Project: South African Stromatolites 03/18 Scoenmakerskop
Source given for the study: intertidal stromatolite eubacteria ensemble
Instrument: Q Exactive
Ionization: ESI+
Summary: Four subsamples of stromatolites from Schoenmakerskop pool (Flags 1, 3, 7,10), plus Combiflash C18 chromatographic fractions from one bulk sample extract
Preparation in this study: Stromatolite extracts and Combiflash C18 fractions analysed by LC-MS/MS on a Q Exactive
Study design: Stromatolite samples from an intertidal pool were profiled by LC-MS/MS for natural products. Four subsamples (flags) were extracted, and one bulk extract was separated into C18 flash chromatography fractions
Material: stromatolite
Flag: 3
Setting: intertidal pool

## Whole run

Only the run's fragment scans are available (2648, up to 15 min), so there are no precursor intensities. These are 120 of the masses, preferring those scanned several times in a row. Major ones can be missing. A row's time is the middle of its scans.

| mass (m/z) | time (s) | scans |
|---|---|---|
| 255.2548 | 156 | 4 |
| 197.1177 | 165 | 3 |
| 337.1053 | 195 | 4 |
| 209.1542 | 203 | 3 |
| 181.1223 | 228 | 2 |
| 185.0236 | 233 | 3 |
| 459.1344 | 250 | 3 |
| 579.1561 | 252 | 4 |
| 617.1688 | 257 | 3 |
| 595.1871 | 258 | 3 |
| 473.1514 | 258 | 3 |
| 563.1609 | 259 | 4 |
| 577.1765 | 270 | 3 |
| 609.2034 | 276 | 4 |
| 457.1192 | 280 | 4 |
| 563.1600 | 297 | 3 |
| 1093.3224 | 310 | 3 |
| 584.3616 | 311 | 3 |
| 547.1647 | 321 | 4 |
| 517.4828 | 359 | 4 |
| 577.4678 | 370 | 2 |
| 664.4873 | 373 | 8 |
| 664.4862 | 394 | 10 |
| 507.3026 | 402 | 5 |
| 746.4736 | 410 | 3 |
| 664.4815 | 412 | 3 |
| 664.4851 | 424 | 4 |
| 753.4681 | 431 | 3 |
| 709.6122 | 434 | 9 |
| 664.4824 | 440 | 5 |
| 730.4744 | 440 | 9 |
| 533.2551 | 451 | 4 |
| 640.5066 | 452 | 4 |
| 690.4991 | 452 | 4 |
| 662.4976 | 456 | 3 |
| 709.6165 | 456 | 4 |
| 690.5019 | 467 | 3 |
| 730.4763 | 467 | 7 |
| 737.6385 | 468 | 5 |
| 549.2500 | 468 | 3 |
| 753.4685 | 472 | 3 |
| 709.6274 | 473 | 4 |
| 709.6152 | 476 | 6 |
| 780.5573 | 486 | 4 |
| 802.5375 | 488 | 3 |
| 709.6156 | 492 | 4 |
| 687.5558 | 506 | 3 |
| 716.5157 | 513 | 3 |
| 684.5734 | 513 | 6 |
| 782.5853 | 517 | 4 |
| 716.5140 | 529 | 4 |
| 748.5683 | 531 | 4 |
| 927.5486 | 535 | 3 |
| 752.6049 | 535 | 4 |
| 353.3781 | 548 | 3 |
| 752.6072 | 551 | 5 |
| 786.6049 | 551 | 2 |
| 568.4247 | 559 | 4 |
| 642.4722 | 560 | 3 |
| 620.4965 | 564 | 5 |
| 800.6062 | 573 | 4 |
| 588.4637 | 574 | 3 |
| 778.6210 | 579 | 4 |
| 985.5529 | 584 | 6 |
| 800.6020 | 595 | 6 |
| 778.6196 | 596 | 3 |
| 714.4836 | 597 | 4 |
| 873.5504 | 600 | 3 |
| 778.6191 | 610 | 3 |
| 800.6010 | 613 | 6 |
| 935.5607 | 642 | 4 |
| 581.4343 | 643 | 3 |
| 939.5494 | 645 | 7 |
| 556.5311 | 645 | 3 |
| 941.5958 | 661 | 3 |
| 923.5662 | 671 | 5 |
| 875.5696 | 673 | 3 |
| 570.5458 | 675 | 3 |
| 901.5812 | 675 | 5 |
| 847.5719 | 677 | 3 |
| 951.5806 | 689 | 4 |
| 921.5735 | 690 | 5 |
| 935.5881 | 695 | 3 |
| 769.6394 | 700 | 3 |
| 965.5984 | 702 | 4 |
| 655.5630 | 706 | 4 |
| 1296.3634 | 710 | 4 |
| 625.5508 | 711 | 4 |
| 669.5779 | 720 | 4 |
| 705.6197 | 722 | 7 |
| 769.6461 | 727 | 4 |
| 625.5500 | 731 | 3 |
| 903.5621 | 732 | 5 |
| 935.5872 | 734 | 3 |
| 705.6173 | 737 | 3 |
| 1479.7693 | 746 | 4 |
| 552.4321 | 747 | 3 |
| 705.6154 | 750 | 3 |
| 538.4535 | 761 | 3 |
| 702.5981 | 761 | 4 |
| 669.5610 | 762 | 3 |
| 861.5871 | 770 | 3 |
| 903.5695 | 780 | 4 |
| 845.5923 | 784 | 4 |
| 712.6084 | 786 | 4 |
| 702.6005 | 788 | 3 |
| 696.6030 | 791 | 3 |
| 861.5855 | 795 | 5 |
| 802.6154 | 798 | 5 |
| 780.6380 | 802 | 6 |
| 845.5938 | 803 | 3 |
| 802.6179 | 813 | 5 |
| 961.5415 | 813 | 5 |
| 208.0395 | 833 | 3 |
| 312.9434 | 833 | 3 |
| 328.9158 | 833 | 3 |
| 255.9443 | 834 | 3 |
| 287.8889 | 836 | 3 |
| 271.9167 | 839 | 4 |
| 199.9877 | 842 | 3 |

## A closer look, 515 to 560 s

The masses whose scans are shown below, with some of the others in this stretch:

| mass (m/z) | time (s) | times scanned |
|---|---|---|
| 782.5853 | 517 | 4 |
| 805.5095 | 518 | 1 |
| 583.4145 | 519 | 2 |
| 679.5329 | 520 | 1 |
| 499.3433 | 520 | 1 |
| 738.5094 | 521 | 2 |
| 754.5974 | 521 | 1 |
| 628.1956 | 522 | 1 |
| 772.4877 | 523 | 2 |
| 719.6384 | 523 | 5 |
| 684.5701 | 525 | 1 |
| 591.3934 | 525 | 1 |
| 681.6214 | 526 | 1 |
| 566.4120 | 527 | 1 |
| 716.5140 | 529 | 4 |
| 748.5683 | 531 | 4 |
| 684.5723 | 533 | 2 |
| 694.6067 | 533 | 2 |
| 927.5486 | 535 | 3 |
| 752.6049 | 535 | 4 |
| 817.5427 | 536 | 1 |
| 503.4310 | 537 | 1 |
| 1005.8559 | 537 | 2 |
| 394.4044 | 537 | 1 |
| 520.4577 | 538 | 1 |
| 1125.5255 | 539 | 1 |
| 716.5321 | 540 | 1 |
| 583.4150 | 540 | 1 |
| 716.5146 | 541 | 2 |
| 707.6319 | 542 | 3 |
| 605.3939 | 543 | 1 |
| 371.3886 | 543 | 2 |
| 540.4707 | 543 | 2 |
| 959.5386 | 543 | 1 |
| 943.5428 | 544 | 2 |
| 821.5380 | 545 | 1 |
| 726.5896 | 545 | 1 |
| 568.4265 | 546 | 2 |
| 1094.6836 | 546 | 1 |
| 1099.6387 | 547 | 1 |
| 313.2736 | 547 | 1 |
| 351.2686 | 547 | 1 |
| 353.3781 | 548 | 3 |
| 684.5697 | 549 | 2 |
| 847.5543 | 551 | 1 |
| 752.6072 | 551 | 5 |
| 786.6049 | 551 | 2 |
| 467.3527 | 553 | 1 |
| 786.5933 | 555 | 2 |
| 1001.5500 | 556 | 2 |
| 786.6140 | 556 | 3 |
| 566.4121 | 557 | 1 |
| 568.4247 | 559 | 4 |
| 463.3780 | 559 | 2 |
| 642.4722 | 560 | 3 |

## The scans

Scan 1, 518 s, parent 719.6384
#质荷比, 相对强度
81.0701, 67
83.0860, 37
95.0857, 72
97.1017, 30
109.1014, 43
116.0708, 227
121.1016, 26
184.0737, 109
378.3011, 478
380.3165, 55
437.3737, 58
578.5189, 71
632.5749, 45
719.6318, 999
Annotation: By mass alone: 121.1016 C9H13+, 116.0708 C5H10NO2+, 109.1014 C8H13+, 97.1017 C7H13+, 95.0857 C7H11+, 83.0860 C6H11+, 81.0701 C6H9+.

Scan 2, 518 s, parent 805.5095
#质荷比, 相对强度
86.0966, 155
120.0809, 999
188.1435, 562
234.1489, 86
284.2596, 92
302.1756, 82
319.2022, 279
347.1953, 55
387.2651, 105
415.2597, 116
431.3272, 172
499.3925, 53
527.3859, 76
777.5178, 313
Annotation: Ion formula probably C46H69N4O8+. (p = 0.64).
Assigned peaks: m/z 86.0966 C5H12N+; m/z 120.0809 C8H10N+; m/z 188.1435 C13H18N+; m/z 234.1489 C14H20NO2+; m/z 284.2596 C17H34NO2+; m/z 302.1756 C18H24NO3+; m/z 319.2022 C18H27N2O3+; m/z 387.2651 C23H35N2O3+; m/z 415.2597 C24H35N2O4+; m/z 431.3272 C26H43N2O3+; m/z 777.5178 C45H69N4O7+

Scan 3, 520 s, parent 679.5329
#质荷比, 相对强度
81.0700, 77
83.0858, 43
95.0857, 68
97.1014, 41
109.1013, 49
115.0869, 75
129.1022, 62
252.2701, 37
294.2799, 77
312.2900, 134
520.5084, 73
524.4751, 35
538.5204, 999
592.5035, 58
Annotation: C36H76N2O7P+; most likely C36H75N2O7P as [M+H]+. No structure assigned. (p = 0.93).
Assigned peaks: m/z 81.0700 C6H9+; m/z 83.0858 C6H11+; m/z 95.0857 C7H11+; m/z 97.1014 C7H13+; m/z 109.1013 C8H13+; m/z 115.0869 C5H11N2O+; m/z 129.1022 C6H13N2O+; m/z 294.2799 C19H36NO+; m/z 312.2900 C19H38NO2+; m/z 520.5084 C34H66NO2+; m/z 538.5204 C34H68NO3+

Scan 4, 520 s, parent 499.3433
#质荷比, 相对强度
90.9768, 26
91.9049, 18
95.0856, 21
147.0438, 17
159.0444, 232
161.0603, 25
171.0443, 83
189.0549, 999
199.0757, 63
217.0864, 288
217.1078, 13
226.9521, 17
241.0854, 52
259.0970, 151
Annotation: Ion formula probably C31H47O5+. (p = 0.65).
Assigned peaks: m/z 159.0444 C10H7O2+; m/z 171.0443 C11H7O2+; m/z 189.0549 C11H9O3+; m/z 199.0757 C13H11O2+; m/z 217.0864 C13H13O3+; m/z 241.0854 C15H13O3+; m/z 259.0970 C15H15O4+

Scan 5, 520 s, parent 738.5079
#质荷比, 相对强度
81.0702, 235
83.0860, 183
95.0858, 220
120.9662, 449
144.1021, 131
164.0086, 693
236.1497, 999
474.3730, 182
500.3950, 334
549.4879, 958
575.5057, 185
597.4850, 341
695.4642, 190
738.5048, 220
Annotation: Probably PE 34:2, C39H74NO8P, as [M+Na]+. This ion alone may not settle the call. (p = 0.75).
Assigned peaks: m/z 81.0702 C6H9+; m/z 83.0860 C6H11+; m/z 95.0858 C7H11+; m/z 144.1021 C7H14NO2+; m/z 164.0086 C2H8NNaO4P+; m/z 236.1497 C10H22NO5+; m/z 474.3730 C26H53NO4P+; m/z 597.4850 C37H66NaO4+; m/z 695.4642 C37H69NaO8P+; m/z 738.5048 C39H74NNaO8P+ precursor

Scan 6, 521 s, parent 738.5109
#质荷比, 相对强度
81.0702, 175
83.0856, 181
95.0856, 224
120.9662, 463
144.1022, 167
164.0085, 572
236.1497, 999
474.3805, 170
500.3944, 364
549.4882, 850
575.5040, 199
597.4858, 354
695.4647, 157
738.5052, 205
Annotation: A weak lead: PE 34:2, C39H74NO8P, [M+Na]+. This ion alone may not settle the call. (p = 0.66).
Assigned peaks: m/z 81.0702 C6H9+; m/z 83.0856 C6H11+; m/z 95.0856 C7H11+; m/z 144.1022 C7H14NO2+; m/z 164.0085 C2H8NNaO4P+; m/z 236.1497 C10H22NO5+; m/z 597.4858 C37H66NaO4+; m/z 695.4647 C37H69NaO8P+; m/z 738.5052 C39H74NNaO8P+ precursor

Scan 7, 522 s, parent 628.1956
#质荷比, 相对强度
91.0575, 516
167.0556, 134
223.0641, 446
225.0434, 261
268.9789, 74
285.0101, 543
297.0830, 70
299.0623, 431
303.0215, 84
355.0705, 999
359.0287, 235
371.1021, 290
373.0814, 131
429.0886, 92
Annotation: Reads as siloxane background ion. (p = 0.95)

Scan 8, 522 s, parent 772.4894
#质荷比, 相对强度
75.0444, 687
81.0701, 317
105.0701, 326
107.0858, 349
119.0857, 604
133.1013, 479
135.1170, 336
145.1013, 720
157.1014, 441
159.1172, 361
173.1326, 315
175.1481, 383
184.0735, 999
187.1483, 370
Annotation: [M+H]+ of PC 36:9, C44H70NO8P (rule-based lipid annotation). Only the total of carbons and double bonds is known.
Assigned peaks: m/z 75.0444 C3H7O2+; m/z 81.0701 C6H9+; m/z 105.0701 C8H9+; m/z 107.0858 C8H11+; m/z 119.0857 C9H11+; m/z 133.1013 C10H13+; m/z 135.1170 C10H15+; m/z 145.1013 C11H13+; m/z 157.1014 C12H13+; m/z 159.1172 C12H15+; m/z 173.1326 C13H17+; m/z 175.1481 C13H19+; m/z 184.0735 C5H15NO4P+; m/z 187.1483 C14H19+

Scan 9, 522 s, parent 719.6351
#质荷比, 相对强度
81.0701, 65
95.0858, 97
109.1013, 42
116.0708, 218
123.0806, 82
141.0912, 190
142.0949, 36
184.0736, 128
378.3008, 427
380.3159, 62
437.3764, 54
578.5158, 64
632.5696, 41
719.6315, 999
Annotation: By mass alone: 116.0708 C5H10NO2+, 109.1013 C8H13+, 95.0858 C7H11+, 81.0701 C6H9+.

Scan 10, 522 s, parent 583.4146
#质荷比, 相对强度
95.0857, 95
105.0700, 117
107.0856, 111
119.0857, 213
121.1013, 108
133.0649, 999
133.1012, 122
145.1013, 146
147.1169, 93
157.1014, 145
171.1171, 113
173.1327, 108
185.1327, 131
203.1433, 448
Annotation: Tentatively 4',4'-dihydroxyechinenone, CC(C=CC=C(C)C=CC1=C(C)C(=O)CCC1(C)C)=CC=CC=C(C)C=CC=C(C)C=CC1=C(C)C(O)(O)CCC1(C)C or a related isomer (C40H54O3, [M+H]+). (p = 0.51). Class: Prenol lipids.
Assigned peaks: m/z 95.0857 C7H11+; m/z 105.0700 C8H9+; m/z 107.0856 C8H11+; m/z 119.0857 C9H11+; m/z 121.1013 C9H13+; m/z 133.0649 C9H9O+; m/z 133.1012 C10H13+; m/z 145.1013 C11H13+; m/z 147.1169 C11H15+; m/z 157.1014 C12H13+; m/z 171.1171 C13H15+; m/z 173.1327 C13H17+; m/z 185.1327 C14H17+; m/z 203.1433 C14H19O+
Structure candidates for C40H54O3 [M+H]+, most likely first: 4',4'-dihydroxyechinenone, CC(C=CC=C(C)C=CC1=C(C)C(=O)CCC1(C)C)=CC=CC=C(C)C=CC=C(C)C=CC1=C(C)C(O)(O)CCC1(C)C, p=0.07; CC(C=CC=C(C)C=CC=C(C)C=CC(O)C(C)(C)O)=CC=CC=C(C)C=CC=C(C)C=CC1=C(C)C(=O)CCC1(C)C, p=0.03; not listed, p=0.90

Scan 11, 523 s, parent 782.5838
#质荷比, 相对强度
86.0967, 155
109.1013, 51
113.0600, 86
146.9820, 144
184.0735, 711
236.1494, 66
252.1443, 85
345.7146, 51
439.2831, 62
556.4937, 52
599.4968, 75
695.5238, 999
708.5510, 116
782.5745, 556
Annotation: By mass alone: 109.1013 C8H13+, 86.0967 C5H12N+.

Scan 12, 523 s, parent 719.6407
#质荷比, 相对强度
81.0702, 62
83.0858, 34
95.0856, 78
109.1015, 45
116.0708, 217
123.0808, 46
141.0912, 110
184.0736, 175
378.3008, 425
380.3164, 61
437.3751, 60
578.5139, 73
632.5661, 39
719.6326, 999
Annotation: By mass alone: 116.0708 C5H10NO2+, 109.1015 C8H13+, 95.0856 C7H11+, 83.0858 C6H11+, 81.0702 C6H9+.

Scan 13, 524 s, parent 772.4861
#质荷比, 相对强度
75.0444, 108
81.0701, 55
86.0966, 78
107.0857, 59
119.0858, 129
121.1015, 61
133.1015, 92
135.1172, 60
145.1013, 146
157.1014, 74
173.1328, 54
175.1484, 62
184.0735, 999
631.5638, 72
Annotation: By mass alone: 173.1328 C13H17+, 157.1014 C12H13+, 145.1013 C11H13+, 135.1172 C10H15+, 133.1015 C10H13+, 121.1015 C9H13+, 119.0858 C9H11+, 107.0857 C8H11+, 86.0966 C5H12N+, 81.0701 C6H9+, 75.0444 C3H7O2+.

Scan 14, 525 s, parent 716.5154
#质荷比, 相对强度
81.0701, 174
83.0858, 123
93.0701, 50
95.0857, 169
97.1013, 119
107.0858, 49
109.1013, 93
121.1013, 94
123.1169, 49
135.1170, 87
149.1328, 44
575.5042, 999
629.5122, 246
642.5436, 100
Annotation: By mass alone: 135.1170 C10H15+, 121.1013 C9H13+, 109.1013 C8H13+, 97.1013 C7H13+, 95.0857 C7H11+, 93.0701 C7H9+, 83.0858 C6H11+, 81.0701 C6H9+.

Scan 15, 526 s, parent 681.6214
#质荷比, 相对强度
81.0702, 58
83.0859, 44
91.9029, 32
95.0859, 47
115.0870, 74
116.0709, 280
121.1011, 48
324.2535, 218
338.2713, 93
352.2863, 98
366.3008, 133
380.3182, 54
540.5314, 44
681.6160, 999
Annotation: By mass alone: 121.1011 C9H13+, 116.0709 C5H10NO2+, 115.0870 C5H11N2O+, 95.0859 C7H11+, 83.0859 C6H11+, 81.0702 C6H9+.

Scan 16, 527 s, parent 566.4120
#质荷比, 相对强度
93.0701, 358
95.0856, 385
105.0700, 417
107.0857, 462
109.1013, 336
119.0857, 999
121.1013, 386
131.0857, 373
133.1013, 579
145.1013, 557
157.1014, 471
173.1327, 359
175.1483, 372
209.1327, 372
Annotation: By mass alone: 173.1327 C13H17+, 157.1014 C12H13+, 145.1013 C11H13+, 133.1013 C10H13+, 131.0857 C10H11+, 121.1013 C9H13+, 119.0857 C9H11+, 109.1013 C8H13+, 107.0857 C8H11+, 105.0700 C8H9+, 95.0856 C7H11+, 93.0701 C7H9+.

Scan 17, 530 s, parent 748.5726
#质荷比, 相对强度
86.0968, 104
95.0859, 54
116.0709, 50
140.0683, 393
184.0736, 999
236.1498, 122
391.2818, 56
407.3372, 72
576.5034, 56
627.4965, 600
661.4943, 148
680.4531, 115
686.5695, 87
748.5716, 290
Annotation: By mass alone: 116.0709 C5H10NO2+, 95.0859 C7H11+, 86.0968 C5H12N+.

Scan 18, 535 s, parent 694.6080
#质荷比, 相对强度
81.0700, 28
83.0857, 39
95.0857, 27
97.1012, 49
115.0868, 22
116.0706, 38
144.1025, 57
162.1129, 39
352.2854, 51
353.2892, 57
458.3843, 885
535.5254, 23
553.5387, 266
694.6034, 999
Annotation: By mass alone: 144.1025 C7H14NO2+, 97.1012 C7H13+.

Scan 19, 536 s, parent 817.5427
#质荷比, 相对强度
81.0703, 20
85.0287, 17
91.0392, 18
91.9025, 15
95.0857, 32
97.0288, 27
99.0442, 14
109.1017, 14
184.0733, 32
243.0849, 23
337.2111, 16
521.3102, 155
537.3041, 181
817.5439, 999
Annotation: Ion formula probably C45H78NaO11+. (p = 0.65).
Assigned peaks: m/z 81.0703 C6H9+; m/z 85.0287 C4H5O2+; m/z 91.0392 C3H7O3+; m/z 95.0857 C7H11+; m/z 97.0288 C5H5O2+; m/z 99.0442 C5H7O2+; m/z 109.1017 C8H13+; m/z 243.0849 C9H16NaO6+; m/z 817.5439 C45H78NaO11+ precursor

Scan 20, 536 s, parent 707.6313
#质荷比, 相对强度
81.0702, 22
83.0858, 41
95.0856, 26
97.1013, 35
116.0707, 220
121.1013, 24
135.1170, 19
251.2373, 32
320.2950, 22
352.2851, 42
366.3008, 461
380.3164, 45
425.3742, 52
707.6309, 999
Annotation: By mass alone: 121.1013 C9H13+, 116.0707 C5H10NO2+, 97.1013 C7H13+, 95.0856 C7H11+, 83.0858 C6H11+. Formula candidates: C43H83N2O5+, score 0.14.

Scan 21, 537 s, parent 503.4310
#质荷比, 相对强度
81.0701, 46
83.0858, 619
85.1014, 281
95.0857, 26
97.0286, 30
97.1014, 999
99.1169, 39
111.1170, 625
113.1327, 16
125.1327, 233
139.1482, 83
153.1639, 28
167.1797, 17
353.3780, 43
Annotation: Ion formula C29H59O6+; adduct and structure open. This ion alone may not settle the call. (p = 0.95).
Assigned peaks: m/z 81.0701 C6H9+; m/z 83.0858 C6H11+; m/z 85.1014 C6H13+; m/z 97.1014 C7H13+; m/z 111.1170 C8H15+; m/z 125.1327 C9H17+; m/z 139.1482 C10H19+; m/z 353.3780 C24H49O+

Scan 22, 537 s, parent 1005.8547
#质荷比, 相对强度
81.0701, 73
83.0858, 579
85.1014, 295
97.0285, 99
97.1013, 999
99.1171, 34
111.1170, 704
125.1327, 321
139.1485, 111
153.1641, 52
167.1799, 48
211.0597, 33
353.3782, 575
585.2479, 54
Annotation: C58H117O12+; most likely C29H58O6 as [2M+H]+. No structure assigned. This ion alone may not settle the call. (p = 0.85).
Assigned peaks: m/z 81.0701 C6H9+; m/z 83.0858 C6H11+; m/z 85.1014 C6H13+; m/z 97.0285 C5H5O2+; m/z 97.1013 C7H13+; m/z 111.1170 C8H15+; m/z 125.1327 C9H17+; m/z 139.1485 C10H19+; m/z 153.1641 C11H21+; m/z 167.1799 C12H23+; m/z 353.3782 C24H49O+

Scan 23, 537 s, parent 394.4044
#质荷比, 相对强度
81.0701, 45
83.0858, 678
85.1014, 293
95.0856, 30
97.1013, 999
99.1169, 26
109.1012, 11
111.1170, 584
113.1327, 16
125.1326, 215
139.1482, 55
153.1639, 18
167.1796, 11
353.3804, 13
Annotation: Ion formula C26H52NO+; adduct and structure open. (p = 0.98).
Assigned peaks: m/z 81.0701 C6H9+; m/z 83.0858 C6H11+; m/z 85.1014 C6H13+; m/z 97.1013 C7H13+; m/z 111.1170 C8H15+; m/z 125.1326 C9H17+; m/z 139.1482 C10H19+

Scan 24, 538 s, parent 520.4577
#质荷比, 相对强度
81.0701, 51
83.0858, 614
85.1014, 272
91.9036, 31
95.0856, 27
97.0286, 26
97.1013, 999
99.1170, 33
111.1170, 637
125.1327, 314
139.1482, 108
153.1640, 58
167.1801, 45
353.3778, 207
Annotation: Appears at about the same time as scan 22, and the two masses fit one molecule, C29H58O6, as [2M+H]+ there and [M+NH4]+ here. That would make the ion C29H62NO6+.
Assigned peaks: m/z 81.0701 C6H9+; m/z 83.0858 C6H11+; m/z 85.1014 C6H13+; m/z 97.1013 C7H13+; m/z 111.1170 C8H15+; m/z 125.1327 C9H17+; m/z 139.1482 C10H19+; m/z 153.1640 C11H21+; m/z 167.1801 C12H23+; m/z 353.3778 C24H49O+

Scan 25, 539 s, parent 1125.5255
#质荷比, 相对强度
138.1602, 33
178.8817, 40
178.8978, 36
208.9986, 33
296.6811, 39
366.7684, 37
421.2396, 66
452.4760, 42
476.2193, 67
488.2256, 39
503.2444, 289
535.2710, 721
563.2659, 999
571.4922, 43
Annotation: Ion formula probably C68H69N8O8+. This ion alone may not settle the call. Some main peaks are unassigned, so the spectrum may be mixed.

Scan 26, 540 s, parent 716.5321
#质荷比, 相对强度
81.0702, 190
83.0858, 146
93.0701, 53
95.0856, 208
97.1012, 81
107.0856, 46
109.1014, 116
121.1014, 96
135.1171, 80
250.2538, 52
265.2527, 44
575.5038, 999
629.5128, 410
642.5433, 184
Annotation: By mass alone: 135.1171 C10H15+, 121.1014 C9H13+, 109.1014 C8H13+, 97.1012 C7H13+, 95.0856 C7H11+, 93.0701 C7H9+, 83.0858 C6H11+, 81.0702 C6H9+.

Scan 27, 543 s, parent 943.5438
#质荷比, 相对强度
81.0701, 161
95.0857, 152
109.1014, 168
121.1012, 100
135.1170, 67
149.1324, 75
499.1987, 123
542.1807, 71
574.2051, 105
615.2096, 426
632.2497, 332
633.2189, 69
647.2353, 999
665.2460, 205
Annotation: By mass alone: 149.1324 C11H17+, 135.1170 C10H15+, 121.1012 C9H13+, 109.1014 C8H13+, 95.0857 C7H11+, 81.0701 C6H9+.

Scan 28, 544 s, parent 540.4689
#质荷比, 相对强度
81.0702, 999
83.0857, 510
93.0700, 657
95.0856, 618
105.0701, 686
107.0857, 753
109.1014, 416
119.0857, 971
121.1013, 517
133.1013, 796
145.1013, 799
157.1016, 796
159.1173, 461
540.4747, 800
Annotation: By mass alone: 159.1173 C12H15+, 157.1016 C12H13+, 145.1013 C11H13+, 133.1013 C10H13+, 121.1013 C9H13+, 119.0857 C9H11+, 109.1014 C8H13+, 107.0857 C8H11+, 105.0701 C8H9+, 95.0856 C7H11+, 93.0700 C7H9+, 83.0857 C6H11+, 81.0702 C6H9+.

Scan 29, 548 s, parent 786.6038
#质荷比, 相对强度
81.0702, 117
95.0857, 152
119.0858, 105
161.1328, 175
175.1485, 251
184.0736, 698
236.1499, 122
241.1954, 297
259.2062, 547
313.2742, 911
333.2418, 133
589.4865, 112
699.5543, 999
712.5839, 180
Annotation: Fragments are those of a phosphatidylcholine. Mass fits PC 36:2, C44H84NO8P, as [M+H]+.
Assigned peaks: m/z 81.0702 C6H9+; m/z 95.0857 C7H11+; m/z 119.0858 C9H11+; m/z 161.1328 C12H17+; m/z 175.1485 C13H19+; m/z 184.0736 C5H15NO4P+; m/z 236.1499 C10H22NO5+; m/z 241.1954 C18H25+; m/z 259.2062 C18H27O+; m/z 313.2742 C19H37O3+; m/z 333.2418 C21H33O3+; m/z 589.4865 C37H65O5+

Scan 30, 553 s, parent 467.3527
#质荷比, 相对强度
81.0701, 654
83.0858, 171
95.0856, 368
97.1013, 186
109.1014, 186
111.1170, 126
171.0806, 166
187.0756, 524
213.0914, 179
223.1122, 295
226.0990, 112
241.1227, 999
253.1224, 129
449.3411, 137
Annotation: C31H47O3+; most likely C31H46O3 as [M+H]+. No structure assigned. (p = 0.74). Class: Prenol lipids.
Assigned peaks: m/z 81.0701 C6H9+; m/z 83.0858 C6H11+; m/z 95.0856 C7H11+; m/z 97.1013 C7H13+; m/z 109.1014 C8H13+; m/z 111.1170 C8H15+; m/z 171.0806 C12H11O+; m/z 187.0756 C12H11O2+; m/z 213.0914 C14H13O2+; m/z 223.1122 C16H15O+; m/z 226.0990 C15H14O2+•; m/z 241.1227 C16H17O2+; m/z 253.1224 C17H17O2+; m/z 449.3411 C31H45O2+
Structure candidates for C31H46O3 [M+H]+, most likely first: Phytonadione epoxide, (E,2S,3R)-, CC(=CCC12OC1(C)C(=O)c1ccccc1C2=O)CCCC(C)CCCC(C)CCCC(C)C, p=0.18; omega-hydroxyphylloquinone, CC(=CCC1=C(C)C(=O)c2ccccc2C1=O)CCCC(C)CCCC(C)CCCC(C)CO, p=0.09; CC(=CCC1=C(C)C(=O)c2ccccc2C1=O)CC(O)CC(C)CCCC(C)CCCC(C)C, p=0.06; not listed, p=0.67

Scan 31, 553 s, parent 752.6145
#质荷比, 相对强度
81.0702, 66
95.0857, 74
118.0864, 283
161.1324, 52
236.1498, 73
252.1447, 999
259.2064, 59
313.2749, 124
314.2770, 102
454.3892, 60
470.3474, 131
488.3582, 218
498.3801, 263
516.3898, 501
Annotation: By mass alone: 161.1324 C12H17+, 118.0864 C5H12NO2+, 95.0857 C7H11+, 81.0702 C6H9+.

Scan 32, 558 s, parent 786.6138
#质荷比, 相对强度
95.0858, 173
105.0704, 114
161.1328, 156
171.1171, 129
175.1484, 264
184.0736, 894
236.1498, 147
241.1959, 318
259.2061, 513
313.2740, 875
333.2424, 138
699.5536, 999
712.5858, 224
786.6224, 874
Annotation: By mass alone: 171.1171 C13H15+, 161.1328 C12H17+, 105.0704 C8H9+, 95.0858 C7H11+.

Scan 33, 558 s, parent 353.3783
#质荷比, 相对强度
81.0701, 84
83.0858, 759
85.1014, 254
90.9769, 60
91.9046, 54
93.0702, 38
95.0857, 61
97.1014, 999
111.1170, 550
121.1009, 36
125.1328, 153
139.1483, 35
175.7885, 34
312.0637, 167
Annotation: C24H49O+; most likely C24H48O as [M+H]+. No structure assigned. (p = 0.83). Class: Fatty Acyls.
Assigned peaks: m/z 81.0701 C6H9+; m/z 83.0858 C6H11+; m/z 85.1014 C6H13+; m/z 95.0857 C7H11+; m/z 97.1014 C7H13+; m/z 111.1170 C8H15+; m/z 125.1328 C9H17+

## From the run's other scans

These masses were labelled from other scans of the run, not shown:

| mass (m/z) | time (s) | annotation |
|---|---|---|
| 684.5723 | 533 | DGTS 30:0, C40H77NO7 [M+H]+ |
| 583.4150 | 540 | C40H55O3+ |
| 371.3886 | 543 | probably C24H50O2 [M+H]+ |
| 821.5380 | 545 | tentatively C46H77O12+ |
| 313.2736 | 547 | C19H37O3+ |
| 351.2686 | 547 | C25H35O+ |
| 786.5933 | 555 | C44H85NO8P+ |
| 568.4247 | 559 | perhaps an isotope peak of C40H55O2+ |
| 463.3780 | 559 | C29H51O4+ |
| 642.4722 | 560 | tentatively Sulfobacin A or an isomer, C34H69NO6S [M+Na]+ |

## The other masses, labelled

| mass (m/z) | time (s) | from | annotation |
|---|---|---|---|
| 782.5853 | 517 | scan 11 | unlabelled |
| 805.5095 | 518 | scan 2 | tentatively C46H69N4O8+ |
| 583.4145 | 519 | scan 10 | tentatively 4',4'-dihydroxyechinenone or an isomer, C40H54O3 [M+H]+ |
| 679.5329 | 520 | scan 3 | probably C36H75N2O7P [M+H]+ |
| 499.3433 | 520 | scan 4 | tentatively C31H47O5+ |
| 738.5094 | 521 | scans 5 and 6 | likely PE 34:2, C39H74NO8P [M+Na]+ |
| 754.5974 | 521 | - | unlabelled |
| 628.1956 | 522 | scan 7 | probably a siloxane background ion |
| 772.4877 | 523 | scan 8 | PC 36:9, C44H70NO8P [M+H]+ |
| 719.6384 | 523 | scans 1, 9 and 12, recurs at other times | unlabelled (perhaps background, or a peak's tail) |
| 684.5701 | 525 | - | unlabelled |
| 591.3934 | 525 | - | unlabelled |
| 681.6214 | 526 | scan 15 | unlabelled |
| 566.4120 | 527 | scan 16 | unlabelled |
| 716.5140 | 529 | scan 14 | unlabelled |
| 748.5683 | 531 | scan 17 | unlabelled |
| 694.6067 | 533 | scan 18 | unlabelled |
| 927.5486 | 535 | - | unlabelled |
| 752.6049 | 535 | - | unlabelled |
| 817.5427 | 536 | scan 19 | tentatively C45H78NaO11+ |
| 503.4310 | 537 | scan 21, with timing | probably [M+H]+ of the molecule that gives 520.4577 (C29H58O6) |
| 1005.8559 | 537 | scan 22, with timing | probably [2M+H]+ of the molecule that gives 520.4577 (C29H58O6) |
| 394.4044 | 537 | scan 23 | C26H52NO+ |
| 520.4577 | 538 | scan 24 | probably C29H58O6 [M+NH4]+ |
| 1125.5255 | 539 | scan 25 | tentatively C68H69N8O8+ (the spectrum may be mixed) |
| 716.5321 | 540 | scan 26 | unlabelled |
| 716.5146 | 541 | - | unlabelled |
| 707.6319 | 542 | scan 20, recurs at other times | unlabelled (perhaps background, or a peak's tail) |
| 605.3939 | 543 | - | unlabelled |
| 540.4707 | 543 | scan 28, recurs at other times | unlabelled (perhaps background, or a peak's tail) |
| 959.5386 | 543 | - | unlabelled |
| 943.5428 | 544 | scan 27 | unlabelled |
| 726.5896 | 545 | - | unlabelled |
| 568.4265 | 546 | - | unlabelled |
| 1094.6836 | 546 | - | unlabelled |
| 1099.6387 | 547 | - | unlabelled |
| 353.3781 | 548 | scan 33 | probably C24H48O [M+H]+ |
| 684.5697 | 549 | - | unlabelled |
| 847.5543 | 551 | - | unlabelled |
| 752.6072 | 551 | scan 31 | unlabelled |
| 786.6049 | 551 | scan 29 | PC 36:2, C44H84NO8P [M+H]+ |
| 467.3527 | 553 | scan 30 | probably C31H46O3 [M+H]+ |
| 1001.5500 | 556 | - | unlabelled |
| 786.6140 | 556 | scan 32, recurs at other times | unlabelled (perhaps background, or a peak's tail) |
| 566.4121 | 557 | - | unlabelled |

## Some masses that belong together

- At 538 s, 3 masses probably come from one molecule, C29H58O6: 520.4577 [M+NH4]+, 503.4310 [M+H]+ and 1005.8559 [2M+H]+.